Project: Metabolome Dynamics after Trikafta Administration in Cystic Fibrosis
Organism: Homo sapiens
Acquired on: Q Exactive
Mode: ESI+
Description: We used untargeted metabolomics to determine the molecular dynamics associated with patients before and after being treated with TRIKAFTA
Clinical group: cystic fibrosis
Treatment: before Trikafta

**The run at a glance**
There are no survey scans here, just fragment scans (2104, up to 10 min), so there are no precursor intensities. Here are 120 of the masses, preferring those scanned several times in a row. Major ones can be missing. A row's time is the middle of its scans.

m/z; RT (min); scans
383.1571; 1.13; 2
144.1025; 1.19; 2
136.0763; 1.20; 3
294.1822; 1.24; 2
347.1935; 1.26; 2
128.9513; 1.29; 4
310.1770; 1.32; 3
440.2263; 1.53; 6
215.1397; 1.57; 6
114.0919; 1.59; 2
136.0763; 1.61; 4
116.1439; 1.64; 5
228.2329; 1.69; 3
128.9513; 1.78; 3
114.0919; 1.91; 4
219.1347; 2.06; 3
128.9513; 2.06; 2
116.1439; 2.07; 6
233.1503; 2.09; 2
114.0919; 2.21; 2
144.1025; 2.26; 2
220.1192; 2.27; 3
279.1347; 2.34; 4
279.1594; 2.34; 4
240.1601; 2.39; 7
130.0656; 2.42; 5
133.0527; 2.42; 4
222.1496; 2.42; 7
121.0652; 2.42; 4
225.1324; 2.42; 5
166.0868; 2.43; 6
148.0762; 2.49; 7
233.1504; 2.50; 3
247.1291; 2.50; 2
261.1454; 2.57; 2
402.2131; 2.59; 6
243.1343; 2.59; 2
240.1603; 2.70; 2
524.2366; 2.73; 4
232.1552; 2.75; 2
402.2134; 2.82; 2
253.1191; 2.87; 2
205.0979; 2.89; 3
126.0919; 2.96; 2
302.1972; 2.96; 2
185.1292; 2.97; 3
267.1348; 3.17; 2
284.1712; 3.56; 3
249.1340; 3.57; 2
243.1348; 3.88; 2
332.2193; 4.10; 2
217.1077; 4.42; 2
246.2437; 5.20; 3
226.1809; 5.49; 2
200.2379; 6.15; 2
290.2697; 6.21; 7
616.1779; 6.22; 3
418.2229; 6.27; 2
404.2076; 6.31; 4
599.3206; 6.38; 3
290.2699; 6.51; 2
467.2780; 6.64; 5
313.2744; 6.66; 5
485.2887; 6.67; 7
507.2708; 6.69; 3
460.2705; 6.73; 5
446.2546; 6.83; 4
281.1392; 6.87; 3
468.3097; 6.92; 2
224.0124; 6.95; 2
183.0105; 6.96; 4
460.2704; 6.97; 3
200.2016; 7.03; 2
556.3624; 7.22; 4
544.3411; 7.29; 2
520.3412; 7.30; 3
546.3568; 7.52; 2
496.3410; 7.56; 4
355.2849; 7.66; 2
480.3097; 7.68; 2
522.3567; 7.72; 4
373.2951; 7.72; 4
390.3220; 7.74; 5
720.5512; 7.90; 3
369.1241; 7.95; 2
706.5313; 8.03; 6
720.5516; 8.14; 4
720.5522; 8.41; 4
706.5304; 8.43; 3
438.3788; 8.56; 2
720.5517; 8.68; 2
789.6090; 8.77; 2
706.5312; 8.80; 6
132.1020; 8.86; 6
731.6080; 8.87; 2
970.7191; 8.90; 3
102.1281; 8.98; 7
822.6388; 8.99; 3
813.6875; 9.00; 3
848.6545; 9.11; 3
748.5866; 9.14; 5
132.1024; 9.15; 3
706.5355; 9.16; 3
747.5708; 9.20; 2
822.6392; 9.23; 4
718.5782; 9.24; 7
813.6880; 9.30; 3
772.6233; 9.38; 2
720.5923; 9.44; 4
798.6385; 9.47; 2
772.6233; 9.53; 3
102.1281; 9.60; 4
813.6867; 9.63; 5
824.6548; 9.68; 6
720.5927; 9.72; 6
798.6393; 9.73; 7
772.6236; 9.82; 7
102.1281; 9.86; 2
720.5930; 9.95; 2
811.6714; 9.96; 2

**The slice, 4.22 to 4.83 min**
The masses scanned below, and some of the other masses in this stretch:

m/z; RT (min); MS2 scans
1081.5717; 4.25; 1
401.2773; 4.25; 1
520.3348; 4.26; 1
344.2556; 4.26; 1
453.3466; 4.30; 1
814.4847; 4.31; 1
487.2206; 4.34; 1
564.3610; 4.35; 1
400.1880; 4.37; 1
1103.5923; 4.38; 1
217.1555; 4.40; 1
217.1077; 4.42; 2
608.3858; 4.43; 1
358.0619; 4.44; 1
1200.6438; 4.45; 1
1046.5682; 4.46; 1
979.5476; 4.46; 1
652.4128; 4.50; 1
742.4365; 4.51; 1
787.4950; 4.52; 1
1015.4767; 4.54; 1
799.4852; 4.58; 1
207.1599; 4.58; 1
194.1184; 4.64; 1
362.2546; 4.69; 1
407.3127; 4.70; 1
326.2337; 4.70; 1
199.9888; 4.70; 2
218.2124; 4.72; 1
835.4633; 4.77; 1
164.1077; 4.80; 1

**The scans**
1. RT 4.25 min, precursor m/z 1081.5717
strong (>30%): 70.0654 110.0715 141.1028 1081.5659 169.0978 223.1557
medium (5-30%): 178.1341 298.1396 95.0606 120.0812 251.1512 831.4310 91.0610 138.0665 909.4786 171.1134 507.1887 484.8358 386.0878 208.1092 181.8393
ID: C54H78N10NaO12+; most likely C27H39N5O6 as [2M+Na]+. No structure assigned. This ion alone may not settle the call. Estimated probability 0.80.
Assigned peaks:
  m/z 70.0654 C4H8N+
  m/z 95.0606 C5H7N2+
  m/z 110.0715 C5H8N3+
  m/z 120.0812 C8H10N+
  m/z 138.0665 C6H8N3O+
  m/z 141.1028 C7H13N2O+
  m/z 169.0978 C8H13N2O2+
  m/z 171.1134 C8H15N2O2+
  m/z 178.1341 C10H16N3+
  m/z 1081.5659 precursor

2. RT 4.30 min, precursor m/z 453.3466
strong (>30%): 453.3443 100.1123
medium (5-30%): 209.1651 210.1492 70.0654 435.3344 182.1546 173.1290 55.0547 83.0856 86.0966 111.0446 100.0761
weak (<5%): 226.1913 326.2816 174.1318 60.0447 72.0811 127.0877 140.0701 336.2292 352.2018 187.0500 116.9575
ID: Ion formula C24H45N4O4+; adduct and structure open. Estimated probability 0.99. Class: Lactams.
Assigned peaks:
  m/z 55.0547 C4H7+
  m/z 60.0447 C2H6NO+
  m/z 70.0654 C4H8N+
  m/z 72.0811 C4H10N+
  m/z 83.0856 C6H11+
  m/z 86.0966 C5H12N+
  m/z 100.0761 C5H10NO+
  m/z 100.1123 C6H14N+
  m/z 111.0446 C6H7O2+
  m/z 127.0877 C6H11N2O+
  m/z 140.0701 C7H10NO2+
  m/z 173.1290 C8H17N2O2+
  m/z 182.1546 C11H20NO+
  m/z 187.0500 C10H7N2O2+
  m/z 209.1651 C12H21N2O+
  m/z 210.1492 C12H20NO2+
  m/z 226.1913 C12H24N3O+
  m/z 326.2816 C18H36N3O2+ (loss of C6H9NO2)
  m/z 336.2292 C18H30N3O3+ (loss of C6H15NO)
  m/z 435.3344 C24H43N4O3+ (loss of H2O)
  m/z 453.3443 precursor

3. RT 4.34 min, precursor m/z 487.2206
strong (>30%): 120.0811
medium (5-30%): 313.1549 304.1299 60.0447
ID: C24H31N4O7+; most likely C24H30N4O7 as [M+H]+. No structure assigned. Estimated probability 1.00. Class: Polypeptides.
Assigned peaks:
  m/z 60.0447 C2H6NO+
  m/z 120.0811 C8H10N+
  m/z 304.1299 C15H18N3O4+ (loss of C9H13NO3)
  m/z 313.1549 C18H21N2O3+ (loss of C6H10N2O4)
Possible structures for C24H30N4O7 [M+H]+ (probability):
  NC(CO)C(=O)NC(CO)C(=O)NC(Cc1ccccc1)C(=O)NC(Cc1ccccc1)C(=O)O (in silico), p=0.21
  other, p=0.79

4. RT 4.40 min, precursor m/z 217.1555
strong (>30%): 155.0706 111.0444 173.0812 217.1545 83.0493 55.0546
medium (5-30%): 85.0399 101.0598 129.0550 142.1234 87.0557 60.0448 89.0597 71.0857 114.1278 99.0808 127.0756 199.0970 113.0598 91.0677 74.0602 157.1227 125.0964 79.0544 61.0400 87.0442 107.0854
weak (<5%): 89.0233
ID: Tentative composition C10H21N2O3+. The call may need more than this one scan. Estimated probability 0.79.
Assigned peaks:
  m/z 55.0546 C4H7+ (loss of C6H14N2O3)
  m/z 60.0448 C2H6NO+ (loss of C8H15NO2)
  m/z 71.0857 C5H11+ (loss of C5H10N2O3)
  m/z 74.0602 C3H8NO+ (loss of C7H13NO2)
  m/z 79.0544 C6H7+
  m/z 83.0493 C5H7O+ (loss of C5H14N2O2)
  m/z 85.0399 C3H5N2O+ (loss of C7H16O2)
  m/z 87.0557 C3H7N2O+ (loss of C7H14O2)
  m/z 89.0233 C3H5O3+ (loss of C7H16N2)
  m/z 89.0597 C4H9O2+ (loss of C6H12N2O)
  m/z 99.0808 C6H11O+ (loss of C4H10N2O2)
  m/z 101.0598 C5H9O2+ (loss of C5H12N2O)
  m/z 107.0854 C8H11+
  m/z 111.0444 C6H7O2+
  m/z 113.0598 C6H9O2+ (loss of C4H12N2O)
  m/z 114.1278 C7H16N+ (loss of C3H5NO3)
  m/z 125.0964 C8H13O+ (loss of C2H8N2O2)
  m/z 127.0756 C7H11O2+ (loss of C3H10N2O)
  m/z 129.0550 C6H9O3+ (loss of C4H12N2)
  m/z 142.1234 C8H16NO+ (loss of C2H5NO2)
  m/z 157.1227 C9H17O2+ (loss of CH4N2O)
  m/z 217.1545 precursor

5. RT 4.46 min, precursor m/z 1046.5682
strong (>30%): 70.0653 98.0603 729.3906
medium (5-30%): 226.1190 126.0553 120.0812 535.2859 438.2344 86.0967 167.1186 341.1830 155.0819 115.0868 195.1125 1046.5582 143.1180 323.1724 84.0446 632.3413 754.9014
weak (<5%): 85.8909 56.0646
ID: By mass alone: 167.1186 C9H15N2O+, 120.0812 C8H10N+, 115.0868 C5H11N2O+, 86.0967 C5H12N+, 84.0446 C4H6NO+, 70.0653 C4H8N+. Possible markers: 120.0812 (phenylalanine immonium), 70.0653 (proline immonium). No formula scored well. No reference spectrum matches.

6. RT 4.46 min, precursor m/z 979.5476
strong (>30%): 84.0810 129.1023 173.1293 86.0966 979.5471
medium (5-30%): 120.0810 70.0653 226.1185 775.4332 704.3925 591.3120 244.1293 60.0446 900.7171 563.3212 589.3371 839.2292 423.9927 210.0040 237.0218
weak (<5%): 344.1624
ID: By mass alone: 120.0810 C8H10N+, 86.0966 C5H12N+, 84.0810 C5H10N+, 70.0653 C4H8N+, 60.0446 C2H6NO+. Possible markers: 120.0810 (phenylalanine immonium), 86.0966 (leucine or isoleucine immonium), 84.0810 (lysine or pipecolate immonium). No formula scored well. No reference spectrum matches.

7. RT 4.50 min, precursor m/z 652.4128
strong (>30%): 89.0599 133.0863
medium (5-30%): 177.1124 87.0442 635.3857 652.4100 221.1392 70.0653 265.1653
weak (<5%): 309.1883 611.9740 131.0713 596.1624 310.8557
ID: Tentative composition C28H62NO15+. Estimated probability 0.90. Class: Organooxygen compounds.
Assigned peaks:
  m/z 87.0442 C4H7O2+
  m/z 89.0599 C4H9O2+
  m/z 131.0713 C6H11O3+
  m/z 133.0863 C6H13O3+
  m/z 177.1124 C8H17O4+
  m/z 221.1392 C10H21O5+
  m/z 265.1653 C12H25O6+
  m/z 635.3857 C28H59O15+ (loss of NH3)
  m/z 652.4100 precursor

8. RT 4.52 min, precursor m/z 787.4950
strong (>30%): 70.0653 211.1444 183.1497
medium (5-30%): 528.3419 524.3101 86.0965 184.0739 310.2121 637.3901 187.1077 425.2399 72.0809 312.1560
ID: Tentative composition C36H67N8O11+. Estimated probability 0.74.
Assigned peaks:
  m/z 70.0653 C4H8N+
  m/z 72.0809 C4H10N+
  m/z 86.0965 C5H12N+
  m/z 183.1497 C10H19N2O+
  m/z 187.1077 C8H15N2O3+
  m/z 211.1444 C11H19N2O2+

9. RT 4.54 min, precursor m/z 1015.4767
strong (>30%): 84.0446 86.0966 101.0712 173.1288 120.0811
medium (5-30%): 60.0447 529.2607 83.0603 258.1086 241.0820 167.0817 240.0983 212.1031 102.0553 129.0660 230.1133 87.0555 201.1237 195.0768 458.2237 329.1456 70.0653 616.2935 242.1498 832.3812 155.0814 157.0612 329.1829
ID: By mass alone: 157.0612 C6H9N2O3+, 129.0660 C5H9N2O2+, 120.0811 C8H10N+, 102.0553 C4H8NO2+, 101.0712 C4H9N2O+, 87.0555 C3H7N2O+, 86.0966 C5H12N+, 84.0446 C4H6NO+, 83.0603 C4H7N2+, 70.0653 C4H8N+, 60.0447 C2H6NO+. Possible markers: 120.0811 (phenylalanine immonium), 86.0966 (leucine or isoleucine immonium), 84.0446 (glutamate or glutamine fragment). No formula scored well. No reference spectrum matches.

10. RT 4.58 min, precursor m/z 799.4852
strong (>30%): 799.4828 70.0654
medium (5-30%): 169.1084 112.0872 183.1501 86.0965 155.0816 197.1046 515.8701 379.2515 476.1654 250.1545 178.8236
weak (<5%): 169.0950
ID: Tentative composition C38H67N6O12+. This ion alone may not settle the call. Estimated probability 0.57.
Assigned peaks:
  m/z 70.0654 C4H8N+
  m/z 86.0965 C5H12N+
  m/z 112.0872 C5H10N3+
  m/z 155.0816 C7H11N2O2+
  m/z 169.1084 C7H13N4O+
  m/z 183.1501 C10H19N2O+
  m/z 197.1046 C8H13N4O2+
  m/z 250.1545 C13H20N3O2+
  m/z 476.1654 C17H26N5O11+
  m/z 799.4828 precursor

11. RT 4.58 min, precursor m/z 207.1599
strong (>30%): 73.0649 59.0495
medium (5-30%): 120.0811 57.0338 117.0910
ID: Candidate ion formulas, none certain: C10H23O4+, score 0.84. The first would be C10H22O4 as [M+H]+. Assuming C10H23O4+: fragments: 117.0910 C6H13O2+, 73.0649 C4H9O+, 59.0495 C3H7O+, 57.0338 C3H5O+. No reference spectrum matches.

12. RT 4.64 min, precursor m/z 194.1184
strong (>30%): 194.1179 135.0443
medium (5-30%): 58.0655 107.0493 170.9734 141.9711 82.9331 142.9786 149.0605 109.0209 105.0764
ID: [M]+ of C11H16NO2; best candidate, uncertain: (4-carboxyphenyl)methyl-trimethylazanium, C[N+](C)(C)Cc1ccc(C(=O)O)cc1. Estimated probability 0.55.
Assigned peaks:
  m/z 58.0655 C3H8N+ (loss of C8H8O2)
  m/z 107.0493 C7H7O+ (loss of C4H9NO)
  m/z 135.0443 C8H7O2+ (loss of C3H9N)
  m/z 149.0605 C9H9O2+ (loss of C2H7N)
  m/z 194.1179 precursor
Possible structures for C11H16NO2 [M]+ (probability):
  (4-carboxyphenyl)methyl-trimethylazanium, C[N+](C)(C)Cc1ccc(C(=O)O)cc1, p=0.55
  (3-carboxyphenyl)methyl-trimethylazanium, C[N+](C)(C)Cc1cccc(C(=O)O)c1, p=0.06
  other, p=0.39

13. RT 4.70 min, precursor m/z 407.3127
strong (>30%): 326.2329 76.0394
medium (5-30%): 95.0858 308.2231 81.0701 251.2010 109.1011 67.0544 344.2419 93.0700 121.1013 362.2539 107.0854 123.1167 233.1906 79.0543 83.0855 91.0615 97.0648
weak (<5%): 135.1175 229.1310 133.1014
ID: Tentative composition C20H43N2O6+. Estimated probability 0.74.
Assigned peaks:
  m/z 67.0544 C5H7+
  m/z 76.0394 C2H6NO2+
  m/z 79.0543 C6H7+
  m/z 81.0701 C6H9+
  m/z 83.0855 C6H11+
  m/z 93.0700 C7H9+
  m/z 95.0858 C7H11+
  m/z 97.0648 C6H9O+
  m/z 107.0854 C8H11+
  m/z 109.1011 C8H13+
  m/z 121.1013 C9H13+
  m/z 123.1167 C9H15+
  m/z 133.1014 C10H13+
  m/z 135.1175 C10H15+
  m/z 308.2231 C18H30NO3+
  m/z 326.2329 C18H32NO4+
  m/z 344.2419 C18H34NO5+
  m/z 362.2539 C18H36NO6+ (loss of C2H7N)
Possible structures for C20H39NO6 [M+NH4]+ (probability):
  O=C(O)CCCNC(=O)CCCCCCCC(O)C(O)CCCCCCO (in silico), p=0.09
  O=C(O)CNC(=O)CCCCCCCC(O)C(O)CCCCCCCCO (in silico), p=0.04
  other, p=0.87

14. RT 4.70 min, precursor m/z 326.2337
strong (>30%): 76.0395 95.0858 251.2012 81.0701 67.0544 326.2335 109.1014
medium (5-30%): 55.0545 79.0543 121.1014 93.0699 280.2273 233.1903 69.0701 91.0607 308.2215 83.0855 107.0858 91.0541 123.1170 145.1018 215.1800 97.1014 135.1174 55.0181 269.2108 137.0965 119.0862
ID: Ion formula C18H32NO4+; adduct and structure open. Estimated probability 0.99. Class: Carboxylic acids and derivatives.
Assigned peaks:
  m/z 55.0181 C3H3O+
  m/z 55.0545 C4H7+
  m/z 67.0544 C5H7+
  m/z 69.0701 C5H9+
  m/z 76.0395 C2H6NO2+
  m/z 79.0543 C6H7+
  m/z 81.0701 C6H9+
  m/z 83.0855 C6H11+
  m/z 91.0541 C7H7+
  m/z 93.0699 C7H9+
  m/z 95.0858 C7H11+
  m/z 97.1014 C7H13+
  m/z 107.0858 C8H11+
  m/z 109.1014 C8H13+
  m/z 119.0862 C9H11+
  m/z 121.1014 C9H13+
  m/z 123.1170 C9H15+
  m/z 135.1174 C10H15+ (loss of C8H17NO4)
  m/z 137.0965 C9H13O+ (loss of C9H19NO3)
  m/z 145.1018 C11H13+
  m/z 215.1800 C16H23+
  m/z 233.1903 C16H25O+ (loss of C2H7NO3)
  m/z 251.2012 C16H27O2+ (loss of C2H5NO2)
  m/z 269.2108 C16H29O3+ (loss of C2H3NO)
  m/z 280.2273 C17H30NO2+ (loss of CH2O2)
  m/z 308.2215 C18H30NO3+ (loss of H2O)
  m/z 326.2335 precursor

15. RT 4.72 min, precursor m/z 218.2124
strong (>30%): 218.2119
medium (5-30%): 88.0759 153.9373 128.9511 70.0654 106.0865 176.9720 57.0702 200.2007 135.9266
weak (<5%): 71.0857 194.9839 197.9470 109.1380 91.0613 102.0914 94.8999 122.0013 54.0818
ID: Ion formula C12H28NO2+; adduct and structure open. Estimated probability 0.98.
Assigned peaks:
  m/z 57.0702 C4H9+ (loss of C8H19NO2)
  m/z 70.0654 C4H8N+
  m/z 71.0857 C5H11+ (loss of C7H17NO2)
  m/z 88.0759 C4H10NO+ (loss of C8H18O)
  m/z 102.0914 C5H12NO+ (loss of C7H16O)
  m/z 106.0865 C4H12NO2+ (loss of C8H16)
  m/z 200.2007 C12H26NO+ (loss of H2O)
  m/z 218.2119 precursor

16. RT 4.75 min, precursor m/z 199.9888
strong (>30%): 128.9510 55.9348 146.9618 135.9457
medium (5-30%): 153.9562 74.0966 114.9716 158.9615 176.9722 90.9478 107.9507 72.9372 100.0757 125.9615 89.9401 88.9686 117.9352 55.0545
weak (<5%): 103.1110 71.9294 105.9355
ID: Likely inorganic or metal-containing ion. Estimated probability 0.80.

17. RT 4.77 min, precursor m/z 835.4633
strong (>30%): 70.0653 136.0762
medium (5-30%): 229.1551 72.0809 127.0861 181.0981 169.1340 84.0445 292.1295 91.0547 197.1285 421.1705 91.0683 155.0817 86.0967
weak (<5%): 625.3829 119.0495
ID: By mass alone: 136.0762 C8H10NO+, 91.0547 C7H7+, 86.0967 C5H12N+, 84.0445 C4H6NO+, 72.0809 C4H10N+, 70.0653 C4H8N+. Possible markers: 136.0762 (tyrosine immonium), 70.0653 (proline immonium). No formula scored well. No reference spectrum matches.

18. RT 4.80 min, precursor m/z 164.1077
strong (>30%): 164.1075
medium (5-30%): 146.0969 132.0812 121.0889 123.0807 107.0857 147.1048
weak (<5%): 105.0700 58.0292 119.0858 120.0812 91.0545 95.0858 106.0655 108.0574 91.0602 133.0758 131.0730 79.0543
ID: Ion formula C10H14NO+; adduct and structure open. Estimated probability 1.00. Class: Benzene and substituted derivatives.
Assigned peaks:
  m/z 58.0292 C2H4NO+ (loss of C8H10)
  m/z 79.0543 C6H7+ (loss of C4H7NO)
  m/z 91.0545 C7H7+ (loss of C3H7NO)
  m/z 95.0858 C7H11+ (loss of C3H3NO)
  m/z 105.0700 C8H9+ (loss of C2H5NO)
  m/z 106.0655 C7H8N+ (loss of C3H6O)
  m/z 107.0857 C8H11+ (loss of C2H3NO)
  m/z 119.0858 C9H11+ (loss of CH3NO)
  m/z 120.0812 C8H10N+ (loss of C2H4O)
  m/z 121.0889 C8H11N+•
  m/z 123.0807 C8H11O+ (loss of C2H3N)
  m/z 132.0812 C9H10N+ (loss of CH4O)
  m/z 146.0969 C10H12N+ (loss of H2O)
  m/z 147.1048 C10H13N+•
  m/z 164.1075 precursor

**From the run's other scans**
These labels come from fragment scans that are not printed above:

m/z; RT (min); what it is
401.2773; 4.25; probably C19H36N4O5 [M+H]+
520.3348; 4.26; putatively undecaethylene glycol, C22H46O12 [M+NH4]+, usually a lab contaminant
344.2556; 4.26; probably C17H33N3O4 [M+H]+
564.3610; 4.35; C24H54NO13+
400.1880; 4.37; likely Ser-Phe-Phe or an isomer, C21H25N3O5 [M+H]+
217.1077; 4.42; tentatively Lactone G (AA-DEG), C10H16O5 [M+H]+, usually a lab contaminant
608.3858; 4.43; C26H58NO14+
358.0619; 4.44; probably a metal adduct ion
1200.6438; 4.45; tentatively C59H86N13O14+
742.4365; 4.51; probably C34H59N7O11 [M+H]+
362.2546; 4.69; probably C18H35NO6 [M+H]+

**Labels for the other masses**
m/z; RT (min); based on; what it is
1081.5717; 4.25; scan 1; probably C27H39N5O6 [2M+Na]+
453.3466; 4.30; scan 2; C24H45N4O4+
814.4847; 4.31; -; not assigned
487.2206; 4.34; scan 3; probably C24H30N4O7 [M+H]+
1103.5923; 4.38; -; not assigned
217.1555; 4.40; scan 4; tentatively C10H21N2O3+
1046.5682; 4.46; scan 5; not assigned
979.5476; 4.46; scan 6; not assigned
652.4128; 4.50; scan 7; tentatively C28H62NO15+
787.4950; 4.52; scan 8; tentatively C36H67N8O11+
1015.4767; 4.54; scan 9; not assigned
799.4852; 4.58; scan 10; tentatively C38H67N6O12+
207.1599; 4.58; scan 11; not assigned
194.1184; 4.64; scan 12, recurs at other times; tentatively (4-carboxyphenyl)methyl-trimethylazanium, C11H16NO2 [M]+, usually a lab contaminant (perhaps background, or a peak's tail)
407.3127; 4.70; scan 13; tentatively C20H43N2O6+
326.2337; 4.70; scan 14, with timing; probably [M+H-2H2O]+ of the molecule that gives 362.2546 (C18H35NO6)
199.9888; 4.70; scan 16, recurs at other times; probably an inorganic or metal-containing ion (perhaps background, or a peak's tail)
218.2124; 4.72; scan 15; C12H28NO2+
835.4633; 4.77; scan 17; not assigned
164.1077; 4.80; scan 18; C10H14NO+

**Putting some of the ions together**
- At 4.69 min, 2 masses probably come from one molecule, C18H35NO6: 362.2546 [M+H]+ and 326.2337 [M+H-2H2O]+.